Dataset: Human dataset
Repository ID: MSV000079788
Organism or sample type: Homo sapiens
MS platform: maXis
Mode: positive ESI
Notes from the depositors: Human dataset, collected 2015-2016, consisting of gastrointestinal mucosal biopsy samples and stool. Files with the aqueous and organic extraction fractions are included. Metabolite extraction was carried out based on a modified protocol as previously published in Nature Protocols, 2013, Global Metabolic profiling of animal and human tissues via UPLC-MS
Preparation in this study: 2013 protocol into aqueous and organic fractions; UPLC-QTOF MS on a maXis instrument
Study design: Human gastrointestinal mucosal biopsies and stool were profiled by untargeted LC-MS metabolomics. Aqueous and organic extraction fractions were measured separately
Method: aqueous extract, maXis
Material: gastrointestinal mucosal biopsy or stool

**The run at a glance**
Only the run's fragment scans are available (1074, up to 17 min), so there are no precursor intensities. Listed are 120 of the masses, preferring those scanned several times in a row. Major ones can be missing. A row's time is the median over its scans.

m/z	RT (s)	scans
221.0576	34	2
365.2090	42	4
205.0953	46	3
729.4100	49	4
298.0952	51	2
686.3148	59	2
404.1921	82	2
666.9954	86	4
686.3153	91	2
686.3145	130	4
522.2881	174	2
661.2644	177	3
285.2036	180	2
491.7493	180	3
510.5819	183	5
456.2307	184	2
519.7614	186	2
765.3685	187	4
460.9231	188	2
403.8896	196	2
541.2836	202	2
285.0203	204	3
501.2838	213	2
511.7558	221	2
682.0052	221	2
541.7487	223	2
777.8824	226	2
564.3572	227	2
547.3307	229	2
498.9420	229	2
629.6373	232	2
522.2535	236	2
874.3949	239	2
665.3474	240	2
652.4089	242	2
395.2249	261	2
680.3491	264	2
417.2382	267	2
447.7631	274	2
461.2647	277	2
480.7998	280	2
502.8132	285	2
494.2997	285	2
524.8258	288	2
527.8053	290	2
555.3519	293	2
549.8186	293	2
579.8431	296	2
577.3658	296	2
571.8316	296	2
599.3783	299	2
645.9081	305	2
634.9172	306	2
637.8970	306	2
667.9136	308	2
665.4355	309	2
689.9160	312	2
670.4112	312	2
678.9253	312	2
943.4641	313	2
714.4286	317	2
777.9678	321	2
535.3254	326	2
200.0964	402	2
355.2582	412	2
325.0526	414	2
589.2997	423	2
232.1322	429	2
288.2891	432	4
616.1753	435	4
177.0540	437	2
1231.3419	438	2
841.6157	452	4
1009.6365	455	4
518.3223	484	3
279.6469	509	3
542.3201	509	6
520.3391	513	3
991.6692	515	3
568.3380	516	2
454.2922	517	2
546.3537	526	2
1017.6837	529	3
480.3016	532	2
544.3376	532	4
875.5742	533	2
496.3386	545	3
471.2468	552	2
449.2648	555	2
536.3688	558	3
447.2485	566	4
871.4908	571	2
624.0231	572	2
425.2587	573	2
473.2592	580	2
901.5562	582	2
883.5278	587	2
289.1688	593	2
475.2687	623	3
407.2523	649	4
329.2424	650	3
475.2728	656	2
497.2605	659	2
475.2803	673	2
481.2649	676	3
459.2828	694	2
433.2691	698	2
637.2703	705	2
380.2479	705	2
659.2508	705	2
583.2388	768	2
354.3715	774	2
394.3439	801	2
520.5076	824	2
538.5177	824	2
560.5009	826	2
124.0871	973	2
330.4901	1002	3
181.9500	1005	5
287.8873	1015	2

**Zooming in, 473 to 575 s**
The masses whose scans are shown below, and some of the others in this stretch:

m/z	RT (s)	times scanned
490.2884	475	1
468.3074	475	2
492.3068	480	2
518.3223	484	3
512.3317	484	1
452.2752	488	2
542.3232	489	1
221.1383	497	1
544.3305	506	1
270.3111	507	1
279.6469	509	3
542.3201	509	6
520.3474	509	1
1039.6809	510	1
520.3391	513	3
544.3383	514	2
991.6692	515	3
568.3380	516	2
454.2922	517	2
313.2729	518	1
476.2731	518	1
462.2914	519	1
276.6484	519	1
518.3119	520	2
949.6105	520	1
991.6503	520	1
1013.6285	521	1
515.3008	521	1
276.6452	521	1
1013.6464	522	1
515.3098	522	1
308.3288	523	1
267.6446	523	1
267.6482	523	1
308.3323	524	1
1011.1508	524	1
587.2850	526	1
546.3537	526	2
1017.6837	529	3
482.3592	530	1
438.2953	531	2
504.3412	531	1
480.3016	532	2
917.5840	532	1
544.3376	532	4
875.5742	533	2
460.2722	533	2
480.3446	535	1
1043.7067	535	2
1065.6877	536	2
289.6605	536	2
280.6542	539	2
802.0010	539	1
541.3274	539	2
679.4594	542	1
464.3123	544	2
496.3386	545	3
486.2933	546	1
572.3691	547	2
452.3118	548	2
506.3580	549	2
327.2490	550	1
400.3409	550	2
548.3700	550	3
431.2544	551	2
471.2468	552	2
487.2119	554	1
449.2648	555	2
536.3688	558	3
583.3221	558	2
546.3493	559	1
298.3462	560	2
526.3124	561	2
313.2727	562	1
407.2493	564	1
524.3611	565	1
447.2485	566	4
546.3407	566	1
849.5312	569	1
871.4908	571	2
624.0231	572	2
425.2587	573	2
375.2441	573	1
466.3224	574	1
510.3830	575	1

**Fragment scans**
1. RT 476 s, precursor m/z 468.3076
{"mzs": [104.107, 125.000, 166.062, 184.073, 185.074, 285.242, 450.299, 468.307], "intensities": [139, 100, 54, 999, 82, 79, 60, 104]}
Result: Fragments are those of a lysophosphatidylcholine. Mass fits LPC 14:0, C22H46NO7P, as [M+H]+.
Peak assignments:
  468.307: C22H47NO7P+ precursor
  450.299: C22H45NO6P+
  285.242: C17H33O3+
  184.073: C5H15NO4P+
  166.062: C5H13NO3P+
  125.000: C2H6O4P+
  104.107: C5H14NO+

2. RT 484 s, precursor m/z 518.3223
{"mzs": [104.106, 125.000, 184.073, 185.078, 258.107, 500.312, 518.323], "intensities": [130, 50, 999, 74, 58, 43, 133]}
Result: [M+H]+ of LPC 18:3, C26H48NO7P (rule-based lipid annotation).
Peak assignments:
  518.323: C26H49NO7P+ precursor
  500.312: C26H47NO6P+
  258.107: C8H21NO6P+
  184.073: C5H15NO4P+
  125.000: C2H6O4P+
  104.106: C5H14NO+

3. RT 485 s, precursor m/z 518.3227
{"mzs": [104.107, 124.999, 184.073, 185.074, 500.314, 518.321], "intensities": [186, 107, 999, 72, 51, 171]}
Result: lysophosphatidylcholine; LPC 18:3; C26H48NO7P; [M+H]+.
Peak assignments:
  500.314: C26H47NO6P+
  184.073: C5H15NO4P+
  124.999: C2H6O4P+
  104.107: C5H14NO+

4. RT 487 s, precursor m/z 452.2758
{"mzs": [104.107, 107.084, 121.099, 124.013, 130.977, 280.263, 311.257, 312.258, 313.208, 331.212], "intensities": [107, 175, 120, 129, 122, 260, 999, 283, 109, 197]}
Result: LPE 16:1, C21H42NO7P, [M+H]+; lysophosphatidylethanolamine by its class-specific fragments.
Peak assignments:
  311.257: C19H35O3+
  280.263: C18H34NO+
  107.084: C8H11+

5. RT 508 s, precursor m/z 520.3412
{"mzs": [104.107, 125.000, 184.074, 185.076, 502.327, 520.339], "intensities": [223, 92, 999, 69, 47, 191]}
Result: Fragments are those of a lysophosphatidylcholine. Mass fits LPC 18:2, C26H50NO7P, as [M+H]+.
Peak assignments:
  520.339: C26H51NO7P+ precursor
  502.327: C26H49NO6P+
  125.000: C2H6O4P+
  104.107: C5H14NO+

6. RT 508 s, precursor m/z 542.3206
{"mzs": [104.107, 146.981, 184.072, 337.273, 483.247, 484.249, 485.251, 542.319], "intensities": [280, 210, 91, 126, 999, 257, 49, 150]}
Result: Appears at about the same time as scan 5, and the two masses fit one molecule, C26H50NO7P, as [M+H]+ there and [M+Na]+ here. So this ion is probably C26H50NNaO7P+.
Peak assignments:
  542.319: C26H50NNaO7P+ precursor
  483.247: C23H41NaO7P+
  146.981: C2H5NaO4P+
  104.107: C5H14NO+

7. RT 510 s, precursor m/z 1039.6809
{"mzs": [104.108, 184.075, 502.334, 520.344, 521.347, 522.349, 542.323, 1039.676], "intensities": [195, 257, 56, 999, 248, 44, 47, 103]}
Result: Best ion formula, uncertain: C52H101N2O14P2+. Much of the strong signal is not assigned to this ion.

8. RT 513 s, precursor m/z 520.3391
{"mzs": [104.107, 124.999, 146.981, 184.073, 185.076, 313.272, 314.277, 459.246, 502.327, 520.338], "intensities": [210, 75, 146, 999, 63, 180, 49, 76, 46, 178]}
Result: Likely formula C26H50NO7P ([M+H]+, ion C26H51NO7P+). (p = 0.99). Likely class: Glycerophospholipids.
Peak assignments:
  520.338: C26H51NO7P+ precursor
  502.327: C26H49NO6P+
  313.272: C19H37O3+
  184.073: C5H15NO4P+
  124.999: C2H6O4P+
  104.107: C5H14NO+

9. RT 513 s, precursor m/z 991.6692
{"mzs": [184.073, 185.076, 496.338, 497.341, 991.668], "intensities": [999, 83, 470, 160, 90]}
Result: Ion formula C48H101N2O14P2+; adduct and structure open. (p = 0.98). Likely class: Glycerophospholipids.
Peak assignments:
  991.668: C48H101N2O14P2+ precursor
  184.073: C5H15NO4P+

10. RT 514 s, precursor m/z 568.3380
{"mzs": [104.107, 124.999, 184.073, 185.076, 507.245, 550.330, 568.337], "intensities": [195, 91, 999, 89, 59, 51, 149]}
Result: [M+H]+ of LPC 22:6, C30H50NO7P (rule-based lipid annotation). Double-bond position and branching are not determined.
Peak assignments:
  568.337: C30H51NO7P+ precursor
  550.330: C30H49NO6P+
  184.073: C5H15NO4P+
  124.999: C2H6O4P+
  104.107: C5H14NO+

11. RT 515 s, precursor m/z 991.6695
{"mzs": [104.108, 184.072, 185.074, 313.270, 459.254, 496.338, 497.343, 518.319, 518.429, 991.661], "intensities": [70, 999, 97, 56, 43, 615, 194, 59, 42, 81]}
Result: Ion formula C48H101N2O14P2+; adduct and structure open. (p = 0.98). Likely class: Glycerophospholipids.
Peak assignments:
  991.661: C48H101N2O14P2+ precursor
  518.429: C29H61NO4P+
  184.072: C5H15NO4P+
  104.108: C5H14NO+

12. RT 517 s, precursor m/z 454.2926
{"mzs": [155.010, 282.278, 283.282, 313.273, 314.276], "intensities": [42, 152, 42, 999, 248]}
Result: [M+H]+ of LPE 16:0, C21H44NO7P (rule-based lipid annotation).
Peak assignments:
  313.273: C19H37O3+
  282.278: C18H36NO+
  155.010: C3H8O5P+

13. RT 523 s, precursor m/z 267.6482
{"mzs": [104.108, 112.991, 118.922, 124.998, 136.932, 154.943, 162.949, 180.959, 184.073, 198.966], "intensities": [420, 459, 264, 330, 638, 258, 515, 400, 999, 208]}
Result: Likely inorganic or metal-containing ion. A better scan would help confirm this. (p = 0.58)

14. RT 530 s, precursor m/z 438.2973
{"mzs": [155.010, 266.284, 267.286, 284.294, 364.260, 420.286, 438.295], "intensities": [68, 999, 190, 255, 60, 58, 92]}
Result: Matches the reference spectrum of LPE O-16:1: C21H44NO6P, ion [M+H]+. The chain is known only by its carbons and double bonds. Class: ether lysophosphatidylethanolamine.
Peak assignments:
  438.295: C21H45NO6P+ precursor
  420.286: C21H43NO5P+
  364.260: C18H39NO4P+
  284.294: C18H38NO+
  266.284: C18H36N+
  155.010: C3H8O5P+

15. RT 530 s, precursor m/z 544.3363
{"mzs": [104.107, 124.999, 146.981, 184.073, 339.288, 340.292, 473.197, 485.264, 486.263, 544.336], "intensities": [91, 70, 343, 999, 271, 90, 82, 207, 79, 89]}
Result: Ion formula C26H52NNaO7P+; adduct and structure open. (p = 0.95). Likely class: Glycerophospholipids.
Peak assignments:
  544.336: C26H52NNaO7P+ precursor
  485.264: C23H43NaO7P+
  146.981: C2H5NaO4P+
  104.107: C5H14NO+

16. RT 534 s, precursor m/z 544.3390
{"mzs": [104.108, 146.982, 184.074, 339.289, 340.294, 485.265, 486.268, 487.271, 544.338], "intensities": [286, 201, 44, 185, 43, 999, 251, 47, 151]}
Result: Likely formula C26H52NO7P ([M+Na]+, ion C26H52NNaO7P+). (p = 0.99). Likely class: Glycerophospholipids.
Peak assignments:
  544.338: C26H52NNaO7P+ precursor
  485.265: C23H43NaO7P+
  339.289: C21H39O3+
  146.982: C2H5NaO4P+
  104.108: C5H14NO+

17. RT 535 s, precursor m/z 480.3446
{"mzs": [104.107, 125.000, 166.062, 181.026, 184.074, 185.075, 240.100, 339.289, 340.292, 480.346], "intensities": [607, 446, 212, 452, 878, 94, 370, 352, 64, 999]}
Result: Ion formula C24H51NO6P+; adduct and structure open. (p = 1.00). Likely class: Glycerophospholipids.
Peak assignments:
  480.346: C24H51NO6P+ precursor
  339.289: C21H39O3+
  181.026: C5H10O5P+
  166.062: C5H13NO3P+
  125.000: C2H6O4P+
  104.107: C5H14NO+

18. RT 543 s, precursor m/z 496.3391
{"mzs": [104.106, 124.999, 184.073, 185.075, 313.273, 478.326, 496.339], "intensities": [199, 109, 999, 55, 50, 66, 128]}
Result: [M+H]+ of LPC 16:0, C24H50NO7P (rule-based lipid annotation).
Peak assignments:
  496.339: C24H51NO7P+ precursor
  478.326: C24H49NO6P+
  313.273: C19H37O3+
  184.073: C5H15NO4P+
  124.999: C2H6O4P+
  104.106: C5H14NO+

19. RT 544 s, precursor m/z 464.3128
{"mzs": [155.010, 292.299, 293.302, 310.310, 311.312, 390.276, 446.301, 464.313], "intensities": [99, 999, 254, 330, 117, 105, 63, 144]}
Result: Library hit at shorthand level: LPE O-18:2 | C23H46NO6P | [M+H]+. (ether lysophosphatidylethanolamine).
Peak assignments:
  464.313: C23H47NO6P+ precursor
  446.301: C23H45NO5P+
  390.276: C20H41NO4P+
  310.310: C20H40NO+
  292.299: C20H38N+
  155.010: C3H8O5P+

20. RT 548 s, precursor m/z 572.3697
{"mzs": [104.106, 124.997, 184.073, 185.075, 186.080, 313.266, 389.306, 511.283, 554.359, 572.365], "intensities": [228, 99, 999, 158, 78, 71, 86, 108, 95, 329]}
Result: [M+H]+ of LPC 22:4, C30H54NO7P. (p = 0.93).
Peak assignments:
  572.365: C30H55NO7P+ precursor
  554.359: C30H53NO6P+
  184.073: C5H15NO4P+
  104.106: C5H14NO+

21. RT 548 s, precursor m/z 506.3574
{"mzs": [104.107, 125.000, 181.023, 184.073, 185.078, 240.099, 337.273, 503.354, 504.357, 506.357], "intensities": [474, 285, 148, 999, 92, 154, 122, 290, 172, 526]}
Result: A weak lead: LPC O-18:2, C26H52NO6P, [M+H]+. (p = 0.50).
Peak assignments:
  506.357: C26H53NO6P+ precursor
  337.273: C21H37O3+
  184.073: C5H15NO4P+
  125.000: C2H6O4P+
  104.107: C5H14NO+

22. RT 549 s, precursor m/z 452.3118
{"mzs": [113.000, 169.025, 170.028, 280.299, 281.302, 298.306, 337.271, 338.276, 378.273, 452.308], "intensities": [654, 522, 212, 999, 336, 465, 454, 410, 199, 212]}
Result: Likely formula C22H46NO6P ([M+H]+, ion C22H47NO6P+). (p = 0.92). Likely class: Glycerophospholipids.
Peak assignments:
  452.308: C22H47NO6P+ precursor
  378.273: C19H41NO4P+
  337.271: C21H37O3+
  280.299: C19H38N+
  169.025: C4H10O5P+
  113.000: CH6O4P+

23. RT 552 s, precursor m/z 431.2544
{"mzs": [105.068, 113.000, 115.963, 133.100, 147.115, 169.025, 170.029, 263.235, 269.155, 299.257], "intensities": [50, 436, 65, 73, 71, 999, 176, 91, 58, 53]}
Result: Best ion formula, uncertain: C22H40O6P+. This ion alone may not settle the call. (p = 0.88).
Peak assignments:
  299.257: C18H35O3+
  263.235: C18H31O+
  169.025: C4H10O5P+
  133.100: C10H13+
  113.000: CH6O4P+

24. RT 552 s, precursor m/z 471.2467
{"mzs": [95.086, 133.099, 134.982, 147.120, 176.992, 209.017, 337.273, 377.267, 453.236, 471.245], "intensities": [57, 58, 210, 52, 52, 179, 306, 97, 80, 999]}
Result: Likely formula C22H41O7P ([M+Na]+, ion C22H41NaO7P+). (p = 0.84). Likely class: Glycerophospholipids. This ion alone may not settle the call.
Peak assignments:
  471.245: C22H41NaO7P+ precursor
  453.236: C22H39NaO6P+
  377.267: C21H38NaO4+
  209.017: C4H11NaO6P+
  176.992: C3H7NaO5P+
  134.982: CH5NaO4P+
  95.086: C7H11+

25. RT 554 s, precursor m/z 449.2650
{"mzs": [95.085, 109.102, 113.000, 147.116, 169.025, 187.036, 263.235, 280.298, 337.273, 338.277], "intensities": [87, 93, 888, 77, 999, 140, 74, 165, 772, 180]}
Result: Comes out with scan 24, and the two masses fit one molecule, C22H41O7P, as [M+Na]+ there and [M+H]+ here. The ion is then C22H42O7P+.
Ranked candidates for C22H41O7P [M+H]+:
  CCCCCC=CCC=CCCCCCCCC(=O)OCC(O)COP(=O)(O)OC, p=0.48
  CCCCCC=CCC=CCCCCCCCC(=O)OC(CO)COP(=O)(O)OC (in silico), p=0.05
  none of these, p=0.47
Peak assignments:
  337.273: C21H37O3+
  263.235: C18H31O+
  187.036: C4H12O6P+
  169.025: C4H10O5P+
  147.116: C11H15+
  113.000: CH6O4P+
  109.102: C8H13+
  95.085: C7H11+

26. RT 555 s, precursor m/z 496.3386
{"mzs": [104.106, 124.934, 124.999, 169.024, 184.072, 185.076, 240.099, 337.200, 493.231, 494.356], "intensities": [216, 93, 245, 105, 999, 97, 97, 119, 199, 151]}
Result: lysophosphatidylcholine; LPC 16:0; C24H50NO7P; [M+H]+.
Peak assignments:
  184.072: C5H15NO4P+
  124.999: C2H6O4P+
  104.106: C5H14NO+

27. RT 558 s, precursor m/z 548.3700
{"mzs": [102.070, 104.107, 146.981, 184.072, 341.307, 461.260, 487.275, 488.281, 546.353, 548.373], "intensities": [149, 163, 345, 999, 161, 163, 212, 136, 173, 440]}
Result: A weak lead: LPC 20:2, C28H54NO7P, [M+H]+. (p = 0.70).
Peak assignments:
  548.373: C28H55NO7P+ precursor
  341.307: C21H41O3+
  184.072: C5H15NO4P+
  104.107: C5H14NO+

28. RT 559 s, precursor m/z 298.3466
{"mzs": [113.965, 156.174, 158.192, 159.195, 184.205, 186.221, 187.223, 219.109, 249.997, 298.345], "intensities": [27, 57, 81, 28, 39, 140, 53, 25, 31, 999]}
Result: Best ion formula, uncertain: C20H44N+.

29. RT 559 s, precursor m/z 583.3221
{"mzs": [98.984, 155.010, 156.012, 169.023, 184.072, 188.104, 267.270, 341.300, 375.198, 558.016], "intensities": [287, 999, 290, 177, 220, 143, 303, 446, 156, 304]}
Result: Best ion formula, uncertain: C27H52O11P+. A better scan would help confirm this.

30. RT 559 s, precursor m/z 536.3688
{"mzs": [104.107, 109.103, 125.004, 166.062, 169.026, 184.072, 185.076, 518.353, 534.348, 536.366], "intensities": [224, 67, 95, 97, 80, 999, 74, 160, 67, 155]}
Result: [M+H]+ of LPC 19:1, C27H54NO7P (rule-based lipid annotation).
Peak assignments:
  536.366: C27H55NO7P+ precursor
  184.072: C5H15NO4P+
  166.062: C5H13NO3P+
  104.107: C5H14NO+

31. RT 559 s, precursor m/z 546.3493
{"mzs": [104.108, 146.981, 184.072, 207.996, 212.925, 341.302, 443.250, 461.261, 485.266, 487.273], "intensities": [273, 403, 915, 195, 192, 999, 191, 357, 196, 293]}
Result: Best ion formula, uncertain: C26H54NNaO7P+. (p = 0.58). Likely class: Glycerophospholipids.
Peak assignments:
  461.261: C21H43NaO7P+
  443.250: C21H41NaO6P+
  341.302: C21H41O3+
  207.996: C3H8NNaO6P+
  146.981: C2H5NaO4P+
  104.108: C5H14NO+

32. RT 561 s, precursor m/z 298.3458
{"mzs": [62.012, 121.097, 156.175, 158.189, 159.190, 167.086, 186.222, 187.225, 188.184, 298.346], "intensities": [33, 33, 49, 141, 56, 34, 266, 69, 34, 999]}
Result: Ion formula C20H44N+; adduct and structure open.

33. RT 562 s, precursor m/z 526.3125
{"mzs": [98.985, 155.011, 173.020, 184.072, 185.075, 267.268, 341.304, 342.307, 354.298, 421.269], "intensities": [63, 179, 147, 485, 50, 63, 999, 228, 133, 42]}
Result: [M+H]+ of LPS 18:0, C24H48NO9P. (p = 0.93).
Peak assignments:
  421.269: C21H42O6P+
  354.298: C21H40NO3+
  341.304: C21H41O3+
  267.268: C18H35O+
  184.072: C5H15NO4P+
  173.020: C3H10O6P+
  155.011: C3H8O5P+
  98.985: H4O4P+

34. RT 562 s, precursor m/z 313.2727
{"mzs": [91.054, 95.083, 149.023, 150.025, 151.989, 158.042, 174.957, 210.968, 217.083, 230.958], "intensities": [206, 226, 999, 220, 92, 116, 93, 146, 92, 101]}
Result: Best ion formula, uncertain: C19H37O3+.

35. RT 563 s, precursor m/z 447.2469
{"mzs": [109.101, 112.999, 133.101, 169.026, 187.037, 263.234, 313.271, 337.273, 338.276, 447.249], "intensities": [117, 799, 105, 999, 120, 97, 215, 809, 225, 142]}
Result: [M+Na]+ of C20H41O7P; a weak lead is CCCCCCCCCCCCCCCC(=O)OCC(O)COP(=O)(O)OC or something close to it. (p = 0.55).
Peak assignments:
  447.249: C20H41NaO7P+ precursor
  313.271: C19H37O3+
  133.101: C10H13+
  109.101: C8H13+

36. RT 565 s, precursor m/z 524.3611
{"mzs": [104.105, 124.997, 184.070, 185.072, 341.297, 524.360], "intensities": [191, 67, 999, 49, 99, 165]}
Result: Best ion formula, uncertain: C26H53NO7P+. The selected precursor is its M+2 isotope peak.

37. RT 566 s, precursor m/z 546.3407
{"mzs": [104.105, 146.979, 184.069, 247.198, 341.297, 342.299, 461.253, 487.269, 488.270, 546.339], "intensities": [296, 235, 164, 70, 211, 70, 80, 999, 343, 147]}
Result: Neutral losses: C3H9N to 487.269. By mass alone: 104.105 C5H14NO+. Often a marker: 104.105 (choline); isomers are possible.

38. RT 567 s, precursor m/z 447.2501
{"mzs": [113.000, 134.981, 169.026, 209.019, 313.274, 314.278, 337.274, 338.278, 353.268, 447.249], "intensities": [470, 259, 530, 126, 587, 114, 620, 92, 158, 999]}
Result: Likely formula C20H41O7P ([M+Na]+, ion C20H41NaO7P+). A better scan would help confirm this. (p = 0.78).
Ranked candidates for C20H41O7P [M+Na]+:
  CCCCCCCCCCCCCCCC(=O)OCC(O)COP(=O)(O)OC, p=0.40
  CCCCCCCCCCCCCCCC(=O)OC(CO)COP(=O)(O)OC (in silico), p=0.03
  none of these, p=0.57
Peak assignments:
  447.249: C20H41NaO7P+ precursor
  313.274: C19H37O3+
  134.981: CH5NaO4P+

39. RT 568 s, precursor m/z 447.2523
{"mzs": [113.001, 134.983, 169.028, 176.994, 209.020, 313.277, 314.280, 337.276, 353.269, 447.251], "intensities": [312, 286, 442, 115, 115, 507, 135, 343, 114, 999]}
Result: Unknown.

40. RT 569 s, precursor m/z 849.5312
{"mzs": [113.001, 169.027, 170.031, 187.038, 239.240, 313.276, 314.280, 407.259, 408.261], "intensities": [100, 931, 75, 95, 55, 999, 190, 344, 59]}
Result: Appears at about the same time as scan 35, and together they fit one molecule, C20H41O7P, as [M+Na]+ there and [2M+H]+ here. So this ion is probably C40H83O14P2+.

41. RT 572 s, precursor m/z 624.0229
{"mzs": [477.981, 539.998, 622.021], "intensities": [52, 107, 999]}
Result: Likely inorganic or metal-containing ion. A better scan would help confirm this. (p = 0.74)

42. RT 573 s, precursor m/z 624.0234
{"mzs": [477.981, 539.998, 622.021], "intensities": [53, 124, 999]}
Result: Likely inorganic or metal-containing ion. A better scan would help confirm this. (p = 0.76)

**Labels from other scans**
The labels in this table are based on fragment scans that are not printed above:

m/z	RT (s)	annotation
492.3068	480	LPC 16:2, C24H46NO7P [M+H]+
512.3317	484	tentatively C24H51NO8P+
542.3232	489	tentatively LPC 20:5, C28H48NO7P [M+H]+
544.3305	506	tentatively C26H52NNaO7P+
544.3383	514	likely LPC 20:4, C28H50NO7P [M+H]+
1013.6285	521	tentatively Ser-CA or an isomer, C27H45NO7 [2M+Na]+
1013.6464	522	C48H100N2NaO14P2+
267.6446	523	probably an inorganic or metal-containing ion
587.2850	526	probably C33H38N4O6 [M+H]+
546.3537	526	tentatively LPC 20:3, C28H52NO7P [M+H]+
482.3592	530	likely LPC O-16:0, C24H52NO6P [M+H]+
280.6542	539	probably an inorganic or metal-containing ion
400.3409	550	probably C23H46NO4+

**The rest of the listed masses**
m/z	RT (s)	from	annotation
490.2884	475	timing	probably [M+Na]+ of the molecule that gives 468.3074 (LPC 14:0)
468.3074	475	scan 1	LPC 14:0, C22H46NO7P [M+H]+
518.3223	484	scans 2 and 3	LPC 18:3, C26H48NO7P [M+H]+
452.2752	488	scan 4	LPE 16:1, C21H42NO7P [M+H]+
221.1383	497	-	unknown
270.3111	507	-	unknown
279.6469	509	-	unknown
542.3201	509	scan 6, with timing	probably [M+Na]+ of the molecule that gives 520.3391 (LPC 18:2)
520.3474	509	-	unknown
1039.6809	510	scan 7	tentatively C52H101N2O14P2+ (the spectrum may be mixed)
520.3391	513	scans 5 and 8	LPC 18:2, C26H50NO7P [M+H]+
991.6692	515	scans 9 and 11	C48H101N2O14P2+
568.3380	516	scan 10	LPC 22:6, C30H50NO7P [M+H]+
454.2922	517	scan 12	LPE 16:0, C21H44NO7P [M+H]+
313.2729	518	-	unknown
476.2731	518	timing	probably [M+Na]+ of the molecule that gives 454.2922 (LPE 16:0)
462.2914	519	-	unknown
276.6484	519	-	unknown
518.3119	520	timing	probably [M+Na]+ of the molecule that gives 1013.6285 (tentatively Ser-CA or an isomer)
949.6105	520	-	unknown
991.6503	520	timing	probably [2M+H]+ of the molecule that gives 1013.6285 (tentatively Ser-CA or an isomer)
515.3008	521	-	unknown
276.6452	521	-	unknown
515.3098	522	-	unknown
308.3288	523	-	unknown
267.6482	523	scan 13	probably an inorganic or metal-containing ion
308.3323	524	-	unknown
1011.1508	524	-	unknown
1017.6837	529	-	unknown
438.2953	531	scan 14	putatively LPE O-16:1, C21H44NO6P [M+H]+
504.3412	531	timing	probably [M+Na]+ of the molecule that gives 482.3592 (likely LPC O-16:0)
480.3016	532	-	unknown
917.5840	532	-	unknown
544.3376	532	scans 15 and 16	probably C26H52NO7P [M+Na]+
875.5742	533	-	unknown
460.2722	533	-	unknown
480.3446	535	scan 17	C24H51NO6P+
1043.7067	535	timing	probably [2M+H]+ of the molecule that gives 544.3376 (C26H52NO7P)
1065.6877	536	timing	probably [2M+Na]+ of the molecule that gives 544.3376 (C26H52NO7P)
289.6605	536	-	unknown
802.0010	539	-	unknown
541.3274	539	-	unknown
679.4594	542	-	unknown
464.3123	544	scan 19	putatively LPE O-18:2, C23H46NO6P [M+H]+
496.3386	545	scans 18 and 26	LPC 16:0, C24H50NO7P [M+H]+
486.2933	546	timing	probably [M+Na]+ of the molecule that gives 464.3123 (putatively LPE O-18:2)
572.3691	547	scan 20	LPC 22:4, C30H54NO7P [M+H]+
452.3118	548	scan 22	probably C22H46NO6P [M+H]+
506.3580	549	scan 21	tentatively LPC O-18:2, C26H52NO6P [M+H]+
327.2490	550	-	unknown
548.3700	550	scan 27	tentatively LPC 20:2, C28H54NO7P [M+H]+
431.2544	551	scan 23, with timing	probably [M+H-H2O]+ of the molecule that gives 449.2648 (C22H41O7P)
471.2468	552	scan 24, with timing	probably [M+Na]+ of the molecule that gives 449.2648 (C22H41O7P)
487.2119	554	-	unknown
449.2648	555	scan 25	probably C22H41O7P [M+H]+
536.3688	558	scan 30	LPC 19:1, C27H54NO7P [M+H]+
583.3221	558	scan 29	tentatively C27H52O11P+
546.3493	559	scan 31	tentatively C26H54NNaO7P+
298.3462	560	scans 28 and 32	tentatively C20H44N+
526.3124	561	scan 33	LPS 18:0, C24H48NO9P [M+H]+
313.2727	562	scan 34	tentatively C19H37O3+
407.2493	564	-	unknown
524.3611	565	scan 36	perhaps an isotope peak of C26H53NO7P+
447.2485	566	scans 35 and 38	tentatively CCCCCCCCCCCCCCCC(=O)OCC(O)COP(=O)(O)OC or an isomer, C20H41O7P [M+Na]+
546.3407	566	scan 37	unknown
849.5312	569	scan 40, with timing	probably [2M+H]+ of the molecule that gives 447.2485 (tentatively CCCCCCCCCCCCCCCC(=O)OCC(O)COP(=O)(O)OC or an isomer)
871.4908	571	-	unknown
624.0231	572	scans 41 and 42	probably an inorganic or metal-containing ion
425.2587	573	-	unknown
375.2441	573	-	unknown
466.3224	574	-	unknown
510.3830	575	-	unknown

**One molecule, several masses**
- At 475 s, 2 masses probably come from one molecule, LPC 14:0 (C22H46NO7P): 468.3074 [M+H]+ and 490.2884 [M+Na]+.
- At 513 s, 2 masses probably come from one molecule, LPC 18:2 (C26H50NO7P): 520.3391 [M+H]+ and 542.3201 [M+Na]+.
- At 517 s, 2 masses probably come from one molecule, LPE 16:0 (C21H44NO7P): 454.2922 [M+H]+ and 476.2731 [M+Na]+.
- At 521 s, 3 masses probably come from one molecule, tentatively Ser-CA or an isomer (C27H45NO7): 1013.6285 [2M+Na]+, 518.3119 [M+Na]+ and 991.6503 [2M+H]+.
- At 530 s, 2 masses probably come from one molecule, likely LPC O-16:0 (C24H52NO6P): 482.3592 [M+H]+ and 504.3412 [M+Na]+.
- At 532 s, 3 masses probably come from one molecule, C26H52NO7P: 544.3376 [M+Na]+, 1043.7067 [2M+H]+ and 1065.6877 [2M+Na]+.
- At 544 s, 2 masses probably come from one molecule, putatively LPE O-18:2 (C23H46NO6P): 464.3123 [M+H]+ and 486.2933 [M+Na]+.
- At 555 s, 3 masses probably come from one molecule, C22H41O7P: 449.2648 [M+H]+, 471.2468 [M+Na]+ and 431.2544 [M+H-H2O]+.
- At 566 s, 2 masses probably come from one molecule, tentatively CCCCCCCCCCCCCCCC(=O)OCC(O)COP(=O)(O)OC or an isomer (C20H41O7P): 447.2485 [M+Na]+ and 849.5312 [2M+H]+.